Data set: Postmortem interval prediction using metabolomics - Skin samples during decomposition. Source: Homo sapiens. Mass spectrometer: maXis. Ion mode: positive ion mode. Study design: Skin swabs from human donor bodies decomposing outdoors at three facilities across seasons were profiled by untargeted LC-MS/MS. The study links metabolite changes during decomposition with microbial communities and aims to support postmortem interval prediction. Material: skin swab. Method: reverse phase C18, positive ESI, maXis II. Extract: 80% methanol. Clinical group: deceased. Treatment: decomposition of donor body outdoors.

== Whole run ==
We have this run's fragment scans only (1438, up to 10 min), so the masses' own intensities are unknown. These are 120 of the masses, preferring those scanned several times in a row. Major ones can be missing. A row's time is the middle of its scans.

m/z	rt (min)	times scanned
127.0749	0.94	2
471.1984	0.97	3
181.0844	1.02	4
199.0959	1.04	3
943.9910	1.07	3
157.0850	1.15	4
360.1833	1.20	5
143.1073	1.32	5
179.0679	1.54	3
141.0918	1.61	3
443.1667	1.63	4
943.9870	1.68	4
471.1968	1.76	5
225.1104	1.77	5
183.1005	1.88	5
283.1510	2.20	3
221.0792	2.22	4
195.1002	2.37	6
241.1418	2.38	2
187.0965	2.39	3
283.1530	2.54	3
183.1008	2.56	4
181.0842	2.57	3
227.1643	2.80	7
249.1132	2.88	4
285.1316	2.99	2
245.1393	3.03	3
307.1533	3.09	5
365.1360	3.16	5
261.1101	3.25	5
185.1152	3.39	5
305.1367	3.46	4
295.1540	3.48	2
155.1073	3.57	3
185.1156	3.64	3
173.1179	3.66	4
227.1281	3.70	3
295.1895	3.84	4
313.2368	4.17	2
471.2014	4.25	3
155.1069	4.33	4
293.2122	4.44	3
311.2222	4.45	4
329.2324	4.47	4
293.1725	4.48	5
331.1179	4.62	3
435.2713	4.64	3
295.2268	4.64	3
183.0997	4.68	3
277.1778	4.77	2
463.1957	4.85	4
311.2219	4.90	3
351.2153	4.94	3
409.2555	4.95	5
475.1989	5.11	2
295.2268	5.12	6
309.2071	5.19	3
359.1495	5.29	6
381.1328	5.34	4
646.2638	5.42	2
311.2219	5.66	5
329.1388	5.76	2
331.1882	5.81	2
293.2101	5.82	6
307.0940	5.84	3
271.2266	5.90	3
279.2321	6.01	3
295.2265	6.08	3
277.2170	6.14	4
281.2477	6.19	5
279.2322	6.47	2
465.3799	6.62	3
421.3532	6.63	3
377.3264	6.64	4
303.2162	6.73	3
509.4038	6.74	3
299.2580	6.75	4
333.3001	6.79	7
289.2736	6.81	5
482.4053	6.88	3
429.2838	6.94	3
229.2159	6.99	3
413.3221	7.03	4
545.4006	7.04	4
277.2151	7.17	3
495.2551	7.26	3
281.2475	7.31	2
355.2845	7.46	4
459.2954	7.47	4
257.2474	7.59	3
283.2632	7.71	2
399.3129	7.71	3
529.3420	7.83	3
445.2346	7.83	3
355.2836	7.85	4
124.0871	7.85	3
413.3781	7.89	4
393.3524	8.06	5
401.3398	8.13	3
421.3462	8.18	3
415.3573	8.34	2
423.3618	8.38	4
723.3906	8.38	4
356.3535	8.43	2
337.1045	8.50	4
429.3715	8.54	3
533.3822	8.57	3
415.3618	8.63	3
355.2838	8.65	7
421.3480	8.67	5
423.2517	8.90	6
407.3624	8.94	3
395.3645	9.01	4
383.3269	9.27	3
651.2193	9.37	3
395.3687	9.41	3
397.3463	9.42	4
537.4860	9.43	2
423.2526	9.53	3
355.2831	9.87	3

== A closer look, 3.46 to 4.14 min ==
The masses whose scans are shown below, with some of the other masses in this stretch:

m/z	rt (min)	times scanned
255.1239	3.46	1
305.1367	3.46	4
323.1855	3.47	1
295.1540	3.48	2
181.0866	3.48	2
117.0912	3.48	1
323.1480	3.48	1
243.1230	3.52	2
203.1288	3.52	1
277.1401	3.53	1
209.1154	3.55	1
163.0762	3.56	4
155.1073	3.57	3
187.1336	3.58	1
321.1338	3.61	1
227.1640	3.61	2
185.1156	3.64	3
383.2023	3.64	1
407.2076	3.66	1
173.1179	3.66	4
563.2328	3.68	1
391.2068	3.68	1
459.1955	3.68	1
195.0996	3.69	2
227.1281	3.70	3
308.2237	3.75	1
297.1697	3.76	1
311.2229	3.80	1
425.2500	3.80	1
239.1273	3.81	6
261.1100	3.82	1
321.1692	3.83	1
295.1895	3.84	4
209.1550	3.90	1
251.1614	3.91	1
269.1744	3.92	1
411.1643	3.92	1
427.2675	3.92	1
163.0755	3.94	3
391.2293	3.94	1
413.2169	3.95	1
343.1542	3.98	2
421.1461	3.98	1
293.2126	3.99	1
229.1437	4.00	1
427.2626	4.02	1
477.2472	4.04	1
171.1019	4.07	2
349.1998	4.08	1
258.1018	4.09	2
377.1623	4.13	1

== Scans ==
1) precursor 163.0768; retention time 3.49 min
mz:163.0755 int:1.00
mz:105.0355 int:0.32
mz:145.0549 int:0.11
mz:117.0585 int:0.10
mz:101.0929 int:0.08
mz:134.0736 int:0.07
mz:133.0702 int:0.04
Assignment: The ion is C10H11O2+. This scan alone may not settle the call.

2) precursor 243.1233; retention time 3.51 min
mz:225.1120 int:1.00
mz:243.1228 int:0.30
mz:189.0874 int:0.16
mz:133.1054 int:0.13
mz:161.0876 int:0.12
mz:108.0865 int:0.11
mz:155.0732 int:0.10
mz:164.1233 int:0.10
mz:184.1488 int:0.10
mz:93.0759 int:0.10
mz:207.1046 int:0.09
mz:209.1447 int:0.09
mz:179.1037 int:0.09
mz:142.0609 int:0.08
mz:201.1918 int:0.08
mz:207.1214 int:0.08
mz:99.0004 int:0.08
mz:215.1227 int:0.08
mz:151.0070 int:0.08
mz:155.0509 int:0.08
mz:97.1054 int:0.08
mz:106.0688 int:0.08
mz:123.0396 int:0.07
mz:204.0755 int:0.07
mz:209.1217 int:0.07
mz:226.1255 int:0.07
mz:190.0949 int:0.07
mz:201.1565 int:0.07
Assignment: Tentative composition C12H19O5+. This scan alone may not settle the call. Estimated probability 0.85.
Fragment ions:
155.0509 C11H7O+
225.1120 C12H17O4+
243.1228 precursor

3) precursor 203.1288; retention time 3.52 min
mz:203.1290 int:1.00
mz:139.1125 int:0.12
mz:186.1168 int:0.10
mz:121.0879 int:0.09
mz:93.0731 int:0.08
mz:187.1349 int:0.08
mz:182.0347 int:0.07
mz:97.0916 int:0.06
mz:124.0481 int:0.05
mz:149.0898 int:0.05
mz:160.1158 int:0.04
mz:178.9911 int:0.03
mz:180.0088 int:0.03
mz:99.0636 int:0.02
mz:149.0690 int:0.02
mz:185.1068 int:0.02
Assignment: Tentative composition C10H19O4+. This scan alone may not settle the call.

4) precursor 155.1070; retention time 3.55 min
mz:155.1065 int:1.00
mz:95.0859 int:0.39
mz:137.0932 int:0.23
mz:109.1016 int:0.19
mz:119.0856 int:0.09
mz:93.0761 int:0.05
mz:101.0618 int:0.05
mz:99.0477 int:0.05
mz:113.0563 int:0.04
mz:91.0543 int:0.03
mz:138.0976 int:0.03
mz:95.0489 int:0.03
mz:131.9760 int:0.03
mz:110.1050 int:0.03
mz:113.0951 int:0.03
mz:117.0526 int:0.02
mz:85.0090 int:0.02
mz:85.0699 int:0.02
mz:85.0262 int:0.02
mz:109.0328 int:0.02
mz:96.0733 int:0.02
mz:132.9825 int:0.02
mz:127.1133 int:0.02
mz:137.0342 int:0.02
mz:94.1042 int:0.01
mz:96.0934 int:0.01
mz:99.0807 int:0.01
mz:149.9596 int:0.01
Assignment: Ion C9H15O2+, likely [M+H]+ of C9H14O2; structure open. This scan alone may not settle the call. Estimated probability 0.92.
Fragment ions:
91.0543 C7H7+
95.0489 C6H7O+
95.0859 C7H11+
109.1016 C8H13+
113.0951 C7H13O+
119.0856 C9H11+
155.1065 precursor
Structure candidates for C9H14O2 [M+H]+, most likely first:
Octahydrocoumarin, trans-(-)-, O=C1CCC2CCCCC2O1 0.30
5-pent-1-enyloxolan-2-one, CCCC=CC1CCC(=O)O1 0.16
5-(3-methylbut-1-enyl)oxolan-2-one, CC(C)C=CC1CCC(=O)O1 0.04
5-(2,2-dimethylcyclopropyl)oxolan-2-one, CC1(C)CC1C1CCC(=O)O1 0.03
other 0.47

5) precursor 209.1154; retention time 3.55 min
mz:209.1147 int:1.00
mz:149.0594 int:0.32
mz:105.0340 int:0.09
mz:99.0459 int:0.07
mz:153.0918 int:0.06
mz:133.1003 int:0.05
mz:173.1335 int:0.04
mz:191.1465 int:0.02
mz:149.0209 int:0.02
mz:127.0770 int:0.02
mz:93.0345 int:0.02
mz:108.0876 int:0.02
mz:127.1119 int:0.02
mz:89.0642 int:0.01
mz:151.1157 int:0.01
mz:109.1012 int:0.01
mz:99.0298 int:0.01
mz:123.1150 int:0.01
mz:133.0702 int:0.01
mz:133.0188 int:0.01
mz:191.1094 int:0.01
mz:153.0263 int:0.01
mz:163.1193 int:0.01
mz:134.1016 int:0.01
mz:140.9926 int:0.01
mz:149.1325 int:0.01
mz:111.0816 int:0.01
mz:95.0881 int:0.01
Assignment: By mass alone: 127.0770 C7H11O2+, 99.0459 C5H7O2+. Candidate ion formulas, none certain: C12H17O3+, score 0.38.

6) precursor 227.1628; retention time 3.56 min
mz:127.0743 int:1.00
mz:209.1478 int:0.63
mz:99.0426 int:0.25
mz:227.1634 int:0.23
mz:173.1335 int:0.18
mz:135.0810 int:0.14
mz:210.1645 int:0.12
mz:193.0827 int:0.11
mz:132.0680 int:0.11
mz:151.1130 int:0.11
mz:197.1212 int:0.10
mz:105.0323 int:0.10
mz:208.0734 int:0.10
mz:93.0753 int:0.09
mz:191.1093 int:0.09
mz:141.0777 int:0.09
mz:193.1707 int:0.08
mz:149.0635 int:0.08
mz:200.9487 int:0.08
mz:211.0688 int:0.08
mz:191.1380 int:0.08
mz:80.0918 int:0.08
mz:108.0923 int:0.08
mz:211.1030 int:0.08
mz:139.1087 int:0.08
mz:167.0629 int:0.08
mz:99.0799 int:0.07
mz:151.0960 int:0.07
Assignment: Tentative composition C13H23O3+. Estimated probability 0.58.
Fragment ions:
99.0426 C5H7O2+
99.0799 C6H11O+
105.0323 C7H5O+
127.0743 C7H11O2+
151.1130 C10H15O+
173.1335 C13H17+
227.1634 precursor

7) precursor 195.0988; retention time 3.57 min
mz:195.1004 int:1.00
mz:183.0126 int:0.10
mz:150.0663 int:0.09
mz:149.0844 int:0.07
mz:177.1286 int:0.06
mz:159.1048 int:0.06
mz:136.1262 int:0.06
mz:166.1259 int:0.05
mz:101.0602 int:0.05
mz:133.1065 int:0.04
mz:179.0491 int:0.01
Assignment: Tentative composition C11H15O3+. This scan alone may not settle the call.

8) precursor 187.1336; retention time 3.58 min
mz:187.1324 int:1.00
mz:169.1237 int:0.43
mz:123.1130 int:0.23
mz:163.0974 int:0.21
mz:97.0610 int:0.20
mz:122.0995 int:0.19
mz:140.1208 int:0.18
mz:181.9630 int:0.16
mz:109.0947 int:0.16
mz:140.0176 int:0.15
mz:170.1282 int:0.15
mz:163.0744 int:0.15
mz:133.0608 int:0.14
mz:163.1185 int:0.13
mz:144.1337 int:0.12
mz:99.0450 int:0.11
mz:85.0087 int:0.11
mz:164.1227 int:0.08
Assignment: Tentative composition C10H19O3+. This scan alone may not settle the call.

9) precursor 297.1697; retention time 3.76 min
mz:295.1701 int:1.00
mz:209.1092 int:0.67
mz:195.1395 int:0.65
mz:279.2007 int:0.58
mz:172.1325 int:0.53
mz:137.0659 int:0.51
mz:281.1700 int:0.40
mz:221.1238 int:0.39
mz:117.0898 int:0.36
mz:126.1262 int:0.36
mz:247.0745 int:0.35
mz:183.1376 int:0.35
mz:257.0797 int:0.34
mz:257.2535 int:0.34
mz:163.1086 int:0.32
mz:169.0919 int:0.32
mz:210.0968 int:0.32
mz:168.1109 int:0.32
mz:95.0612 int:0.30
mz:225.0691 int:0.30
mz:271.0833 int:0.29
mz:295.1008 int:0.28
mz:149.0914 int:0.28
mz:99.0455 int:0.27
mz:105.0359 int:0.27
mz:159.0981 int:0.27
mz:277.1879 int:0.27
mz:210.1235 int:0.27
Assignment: By mass alone: 126.1262 C8H16N+, 99.0455 C5H7O2+, 95.0612 C5H7N2+.

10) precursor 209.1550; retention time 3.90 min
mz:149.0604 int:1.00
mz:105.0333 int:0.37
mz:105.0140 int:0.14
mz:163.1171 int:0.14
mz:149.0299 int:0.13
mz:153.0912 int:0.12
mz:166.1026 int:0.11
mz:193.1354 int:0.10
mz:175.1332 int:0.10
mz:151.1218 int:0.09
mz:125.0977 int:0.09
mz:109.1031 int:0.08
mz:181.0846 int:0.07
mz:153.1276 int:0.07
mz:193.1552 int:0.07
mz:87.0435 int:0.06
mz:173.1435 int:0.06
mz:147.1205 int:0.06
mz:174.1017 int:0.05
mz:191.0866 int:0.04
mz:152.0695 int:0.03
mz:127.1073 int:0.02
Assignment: Tentative composition C13H21O2+. This scan alone may not settle the call. Some main peaks are unassigned, so the spectrum may be mixed.

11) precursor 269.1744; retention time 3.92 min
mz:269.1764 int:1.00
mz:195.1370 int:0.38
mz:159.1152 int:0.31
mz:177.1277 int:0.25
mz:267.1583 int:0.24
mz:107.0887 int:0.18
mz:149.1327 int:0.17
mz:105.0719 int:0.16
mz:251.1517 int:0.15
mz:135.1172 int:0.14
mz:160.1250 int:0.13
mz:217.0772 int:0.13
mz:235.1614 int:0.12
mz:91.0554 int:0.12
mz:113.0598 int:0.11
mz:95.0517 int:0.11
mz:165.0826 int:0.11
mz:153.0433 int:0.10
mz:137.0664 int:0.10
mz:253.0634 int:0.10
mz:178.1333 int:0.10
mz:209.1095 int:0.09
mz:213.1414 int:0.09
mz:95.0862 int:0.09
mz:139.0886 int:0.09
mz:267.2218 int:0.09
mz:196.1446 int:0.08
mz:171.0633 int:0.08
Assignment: Tentative composition C15H25O4+.

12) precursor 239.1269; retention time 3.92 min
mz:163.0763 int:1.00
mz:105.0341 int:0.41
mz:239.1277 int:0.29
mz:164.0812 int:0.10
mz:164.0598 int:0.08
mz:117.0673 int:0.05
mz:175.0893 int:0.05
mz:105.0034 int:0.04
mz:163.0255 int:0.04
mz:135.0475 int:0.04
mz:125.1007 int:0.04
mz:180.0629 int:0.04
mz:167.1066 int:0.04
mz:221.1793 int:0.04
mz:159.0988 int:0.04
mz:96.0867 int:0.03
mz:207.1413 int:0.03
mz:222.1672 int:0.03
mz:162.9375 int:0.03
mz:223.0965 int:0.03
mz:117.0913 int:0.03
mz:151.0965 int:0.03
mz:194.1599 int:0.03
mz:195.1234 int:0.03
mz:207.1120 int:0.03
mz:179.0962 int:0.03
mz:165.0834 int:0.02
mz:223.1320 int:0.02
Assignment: Ion C13H19O4+, likely [M+H]+ of C13H18O4; structure open. This scan alone may not settle the call. Estimated probability 0.93.
Fragment ions:
105.0341 C7H5O+
163.0763 C10H11O2+
239.1277 precursor
Structure candidates for C13H18O4 [M+H]+, most likely first:
1-(2-hydroxypropoxy)propan-2-yl benzoate, CC(O)COCC(C)OC(=O)c1ccccc1 0.17
1-(1-hydroxypropan-2-yloxy)propan-2-yl benzoate, CC(CO)OCC(C)OC(=O)c1ccccc1 0.08
2-(2-hydroxypropoxy)propyl benzoate, CC(O)COC(C)COC(=O)c1ccccc1 0.08
3-(3-hydroxypropoxy)propyl benzoate, O=C(OCCCOCCCO)c1ccccc1 0.05
2-(1-hydroxypropan-2-yloxy)propyl benzoate, CC(CO)OC(C)COC(=O)c1ccccc1 0.04
other 0.58

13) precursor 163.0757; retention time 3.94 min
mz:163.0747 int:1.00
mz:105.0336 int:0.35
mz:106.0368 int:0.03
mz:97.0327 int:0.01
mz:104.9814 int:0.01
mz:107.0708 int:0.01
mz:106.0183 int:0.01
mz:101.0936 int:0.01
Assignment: The ion is C10H11O2+. This scan alone may not settle the call. Estimated probability 0.96.
Fragment ions:
105.0336 C7H5O+
163.0747 precursor
Structure candidates for C10H10O2 [M+H]+, most likely first:
Benzoylacetone, CC(=O)CC(=O)c1ccccc1 0.37
Allyl benzoate, C=CCOC(=O)c1ccccc1 0.16
other 0.47

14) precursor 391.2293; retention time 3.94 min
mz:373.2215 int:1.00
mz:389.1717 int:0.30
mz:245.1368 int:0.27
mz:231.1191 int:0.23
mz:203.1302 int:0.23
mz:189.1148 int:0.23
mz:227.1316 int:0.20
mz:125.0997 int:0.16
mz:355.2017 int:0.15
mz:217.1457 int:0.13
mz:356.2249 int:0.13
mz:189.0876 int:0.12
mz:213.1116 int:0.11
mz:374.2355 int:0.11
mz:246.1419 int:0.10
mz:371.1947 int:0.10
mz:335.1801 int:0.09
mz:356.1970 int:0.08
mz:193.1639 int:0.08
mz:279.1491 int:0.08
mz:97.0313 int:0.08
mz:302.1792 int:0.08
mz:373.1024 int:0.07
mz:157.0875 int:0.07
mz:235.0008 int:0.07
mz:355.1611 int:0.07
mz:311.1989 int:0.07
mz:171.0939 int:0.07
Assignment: Tentative composition C19H35O8+.
Fragment ions:
157.0875 C8H13O3+
203.1302 C10H19O4+
213.1116 C11H17O4+
217.1457 C11H21O4+
245.1368 C12H21O5+
373.2215 C19H33O7+

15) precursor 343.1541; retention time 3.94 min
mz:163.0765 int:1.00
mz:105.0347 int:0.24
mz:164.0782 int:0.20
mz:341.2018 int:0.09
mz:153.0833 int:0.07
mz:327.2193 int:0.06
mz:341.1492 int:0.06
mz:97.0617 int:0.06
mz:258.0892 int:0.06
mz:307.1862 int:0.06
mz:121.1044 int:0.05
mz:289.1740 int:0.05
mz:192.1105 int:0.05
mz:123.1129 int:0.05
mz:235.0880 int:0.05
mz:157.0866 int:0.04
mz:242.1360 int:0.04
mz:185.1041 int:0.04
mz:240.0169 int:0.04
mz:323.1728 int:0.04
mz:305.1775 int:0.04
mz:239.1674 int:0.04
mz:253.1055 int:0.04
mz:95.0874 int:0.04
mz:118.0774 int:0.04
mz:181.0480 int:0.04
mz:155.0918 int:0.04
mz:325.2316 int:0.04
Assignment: [M+H]+ of C20H22O5; best candidate, uncertain: Di(propylene glycol) dibenzoate, CC(COCC(C)OC(=O)c1ccccc1)OC(=O)c1ccccc1. Estimated probability 0.60.
Fragment ions:
105.0347 C7H5O+
157.0866 C8H13O3+
163.0765 C10H11O2+
253.1055 C13H17O5+
Structure candidates for C20H22O5 [M+H]+, most likely first:
Di(propylene glycol) dibenzoate, CC(COCC(C)OC(=O)c1ccccc1)OC(=O)c1ccccc1 0.60
2-(2-benzoyloxypropoxy)propyl benzoate, CC(COC(=O)c1ccccc1)OCC(C)OC(=O)c1ccccc1 0.08
3-(3-benzoyloxypropoxy)propyl benzoate, O=C(OCCCOCCCOC(=O)c1ccccc1)c1ccccc1 0.06
other 0.26

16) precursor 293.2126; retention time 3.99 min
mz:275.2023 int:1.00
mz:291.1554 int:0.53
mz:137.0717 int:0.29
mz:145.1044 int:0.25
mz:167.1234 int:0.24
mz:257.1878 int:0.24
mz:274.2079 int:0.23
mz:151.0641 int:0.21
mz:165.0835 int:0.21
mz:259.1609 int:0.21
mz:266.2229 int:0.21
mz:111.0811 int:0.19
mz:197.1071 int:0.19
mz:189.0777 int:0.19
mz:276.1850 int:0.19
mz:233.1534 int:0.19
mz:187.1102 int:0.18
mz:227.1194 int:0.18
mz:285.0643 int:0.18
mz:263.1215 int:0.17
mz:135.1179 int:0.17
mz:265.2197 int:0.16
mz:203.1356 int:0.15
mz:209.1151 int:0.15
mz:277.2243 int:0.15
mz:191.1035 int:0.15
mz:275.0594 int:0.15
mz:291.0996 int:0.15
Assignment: Tentative composition C18H29O3+. This scan alone may not settle the call.

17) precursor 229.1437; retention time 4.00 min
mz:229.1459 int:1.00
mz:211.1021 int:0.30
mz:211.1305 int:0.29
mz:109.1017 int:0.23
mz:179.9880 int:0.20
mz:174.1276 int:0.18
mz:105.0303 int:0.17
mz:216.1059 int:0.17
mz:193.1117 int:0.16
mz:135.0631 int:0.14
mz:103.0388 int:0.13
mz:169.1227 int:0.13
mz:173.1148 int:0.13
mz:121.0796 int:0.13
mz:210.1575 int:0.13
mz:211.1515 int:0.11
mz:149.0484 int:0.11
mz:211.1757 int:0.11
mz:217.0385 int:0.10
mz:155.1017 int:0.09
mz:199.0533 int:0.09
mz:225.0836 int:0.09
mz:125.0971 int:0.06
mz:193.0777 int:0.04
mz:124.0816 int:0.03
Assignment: Tentative composition C12H21O4+. This scan alone may not settle the call. Some main peaks are unassigned, so the spectrum may be mixed.

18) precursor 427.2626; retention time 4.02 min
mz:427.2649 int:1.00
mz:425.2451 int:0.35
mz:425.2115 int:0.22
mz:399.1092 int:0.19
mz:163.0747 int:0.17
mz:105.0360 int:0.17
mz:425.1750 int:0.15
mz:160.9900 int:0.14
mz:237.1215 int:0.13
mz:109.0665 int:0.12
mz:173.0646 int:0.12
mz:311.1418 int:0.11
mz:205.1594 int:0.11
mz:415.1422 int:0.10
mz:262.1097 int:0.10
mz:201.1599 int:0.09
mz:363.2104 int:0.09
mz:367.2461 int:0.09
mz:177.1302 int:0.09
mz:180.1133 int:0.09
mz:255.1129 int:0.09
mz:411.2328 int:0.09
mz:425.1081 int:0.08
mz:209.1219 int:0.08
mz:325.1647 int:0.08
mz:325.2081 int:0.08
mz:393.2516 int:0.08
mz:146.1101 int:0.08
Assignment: Neutral losses: C2H4O2 to 367.2461. By mass alone: 109.0665 C7H9O+.

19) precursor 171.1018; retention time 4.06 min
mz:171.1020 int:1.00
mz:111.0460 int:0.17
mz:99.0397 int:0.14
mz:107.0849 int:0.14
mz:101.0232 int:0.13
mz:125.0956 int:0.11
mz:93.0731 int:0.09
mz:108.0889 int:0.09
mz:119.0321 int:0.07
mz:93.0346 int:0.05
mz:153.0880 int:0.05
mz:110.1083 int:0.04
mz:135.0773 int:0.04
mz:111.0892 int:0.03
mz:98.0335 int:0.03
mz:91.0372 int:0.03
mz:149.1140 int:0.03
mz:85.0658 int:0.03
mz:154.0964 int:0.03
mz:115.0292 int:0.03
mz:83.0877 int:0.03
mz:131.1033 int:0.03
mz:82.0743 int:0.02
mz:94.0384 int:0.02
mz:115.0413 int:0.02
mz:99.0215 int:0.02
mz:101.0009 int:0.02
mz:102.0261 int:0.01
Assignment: The ion is C9H15O3+. This scan alone may not settle the call.

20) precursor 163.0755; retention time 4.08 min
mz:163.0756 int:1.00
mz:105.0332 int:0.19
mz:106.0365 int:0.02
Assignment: The ion is C10H11O2+. Possibly formed in the source. Estimated probability 1.00.
Fragment ions:
105.0332 C7H5O+
163.0756 precursor

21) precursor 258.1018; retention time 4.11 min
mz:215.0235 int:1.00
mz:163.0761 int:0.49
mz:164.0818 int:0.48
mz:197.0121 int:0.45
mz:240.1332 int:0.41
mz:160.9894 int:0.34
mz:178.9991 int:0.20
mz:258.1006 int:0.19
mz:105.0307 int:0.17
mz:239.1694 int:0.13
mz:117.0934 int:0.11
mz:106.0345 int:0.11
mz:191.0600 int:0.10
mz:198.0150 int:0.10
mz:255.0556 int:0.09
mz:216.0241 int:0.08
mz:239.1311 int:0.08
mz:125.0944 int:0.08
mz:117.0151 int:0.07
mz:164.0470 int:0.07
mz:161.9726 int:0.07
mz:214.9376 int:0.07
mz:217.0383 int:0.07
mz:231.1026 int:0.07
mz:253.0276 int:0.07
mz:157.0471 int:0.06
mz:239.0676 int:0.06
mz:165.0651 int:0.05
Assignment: Likely metal adduct ion. Estimated probability 0.54.

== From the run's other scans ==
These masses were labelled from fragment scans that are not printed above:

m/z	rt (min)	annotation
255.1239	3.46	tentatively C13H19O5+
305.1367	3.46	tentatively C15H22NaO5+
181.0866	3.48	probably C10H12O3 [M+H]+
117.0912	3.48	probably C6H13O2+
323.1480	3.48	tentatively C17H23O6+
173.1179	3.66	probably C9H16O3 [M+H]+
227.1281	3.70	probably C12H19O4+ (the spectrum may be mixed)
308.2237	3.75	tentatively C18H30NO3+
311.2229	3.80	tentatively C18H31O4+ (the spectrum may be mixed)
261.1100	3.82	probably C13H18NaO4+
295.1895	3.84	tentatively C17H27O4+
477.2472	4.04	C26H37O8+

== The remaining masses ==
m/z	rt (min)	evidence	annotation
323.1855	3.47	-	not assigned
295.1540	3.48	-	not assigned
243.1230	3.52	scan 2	tentatively C12H19O5+
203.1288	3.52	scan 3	tentatively C10H19O4+
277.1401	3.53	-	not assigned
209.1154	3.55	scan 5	not assigned
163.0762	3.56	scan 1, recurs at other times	probably C10H11O2+ (perhaps background, or a peak's tail)
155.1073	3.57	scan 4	probably C9H14O2 [M+H]+
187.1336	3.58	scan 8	tentatively C10H19O3+
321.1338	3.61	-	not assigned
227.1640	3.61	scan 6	tentatively C13H23O3+
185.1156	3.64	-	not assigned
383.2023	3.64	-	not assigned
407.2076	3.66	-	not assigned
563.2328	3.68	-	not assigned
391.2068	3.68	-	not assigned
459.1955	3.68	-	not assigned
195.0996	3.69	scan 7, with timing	tentatively C11H15O3+, though it may just be [M+Na]+ of the molecule that gives 173.1179 (C9H16O3)
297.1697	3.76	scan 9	not assigned
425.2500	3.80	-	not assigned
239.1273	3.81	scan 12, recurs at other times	probably C13H18O4 [M+H]+ (perhaps background, or a peak's tail)
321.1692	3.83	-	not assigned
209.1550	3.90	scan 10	tentatively C13H21O2+ (the spectrum may be mixed)
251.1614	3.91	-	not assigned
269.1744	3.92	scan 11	tentatively C15H25O4+
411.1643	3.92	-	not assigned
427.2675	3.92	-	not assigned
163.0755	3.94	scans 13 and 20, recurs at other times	probably C10H11O2+ (perhaps background, or a peak's tail)
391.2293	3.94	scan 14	tentatively C19H35O8+
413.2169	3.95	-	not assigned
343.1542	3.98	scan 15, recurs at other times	tentatively Di(propylene glycol) dibenzoate, C20H22O5 [M+H]+, usually a lab contaminant (perhaps background, or a peak's tail)
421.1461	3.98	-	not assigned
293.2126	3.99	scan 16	tentatively C18H29O3+
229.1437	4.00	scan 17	tentatively C12H21O4+ (the spectrum may be mixed)
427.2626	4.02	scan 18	not assigned
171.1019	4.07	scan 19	probably C9H15O3+
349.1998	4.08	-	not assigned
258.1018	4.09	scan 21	probably a metal adduct ion
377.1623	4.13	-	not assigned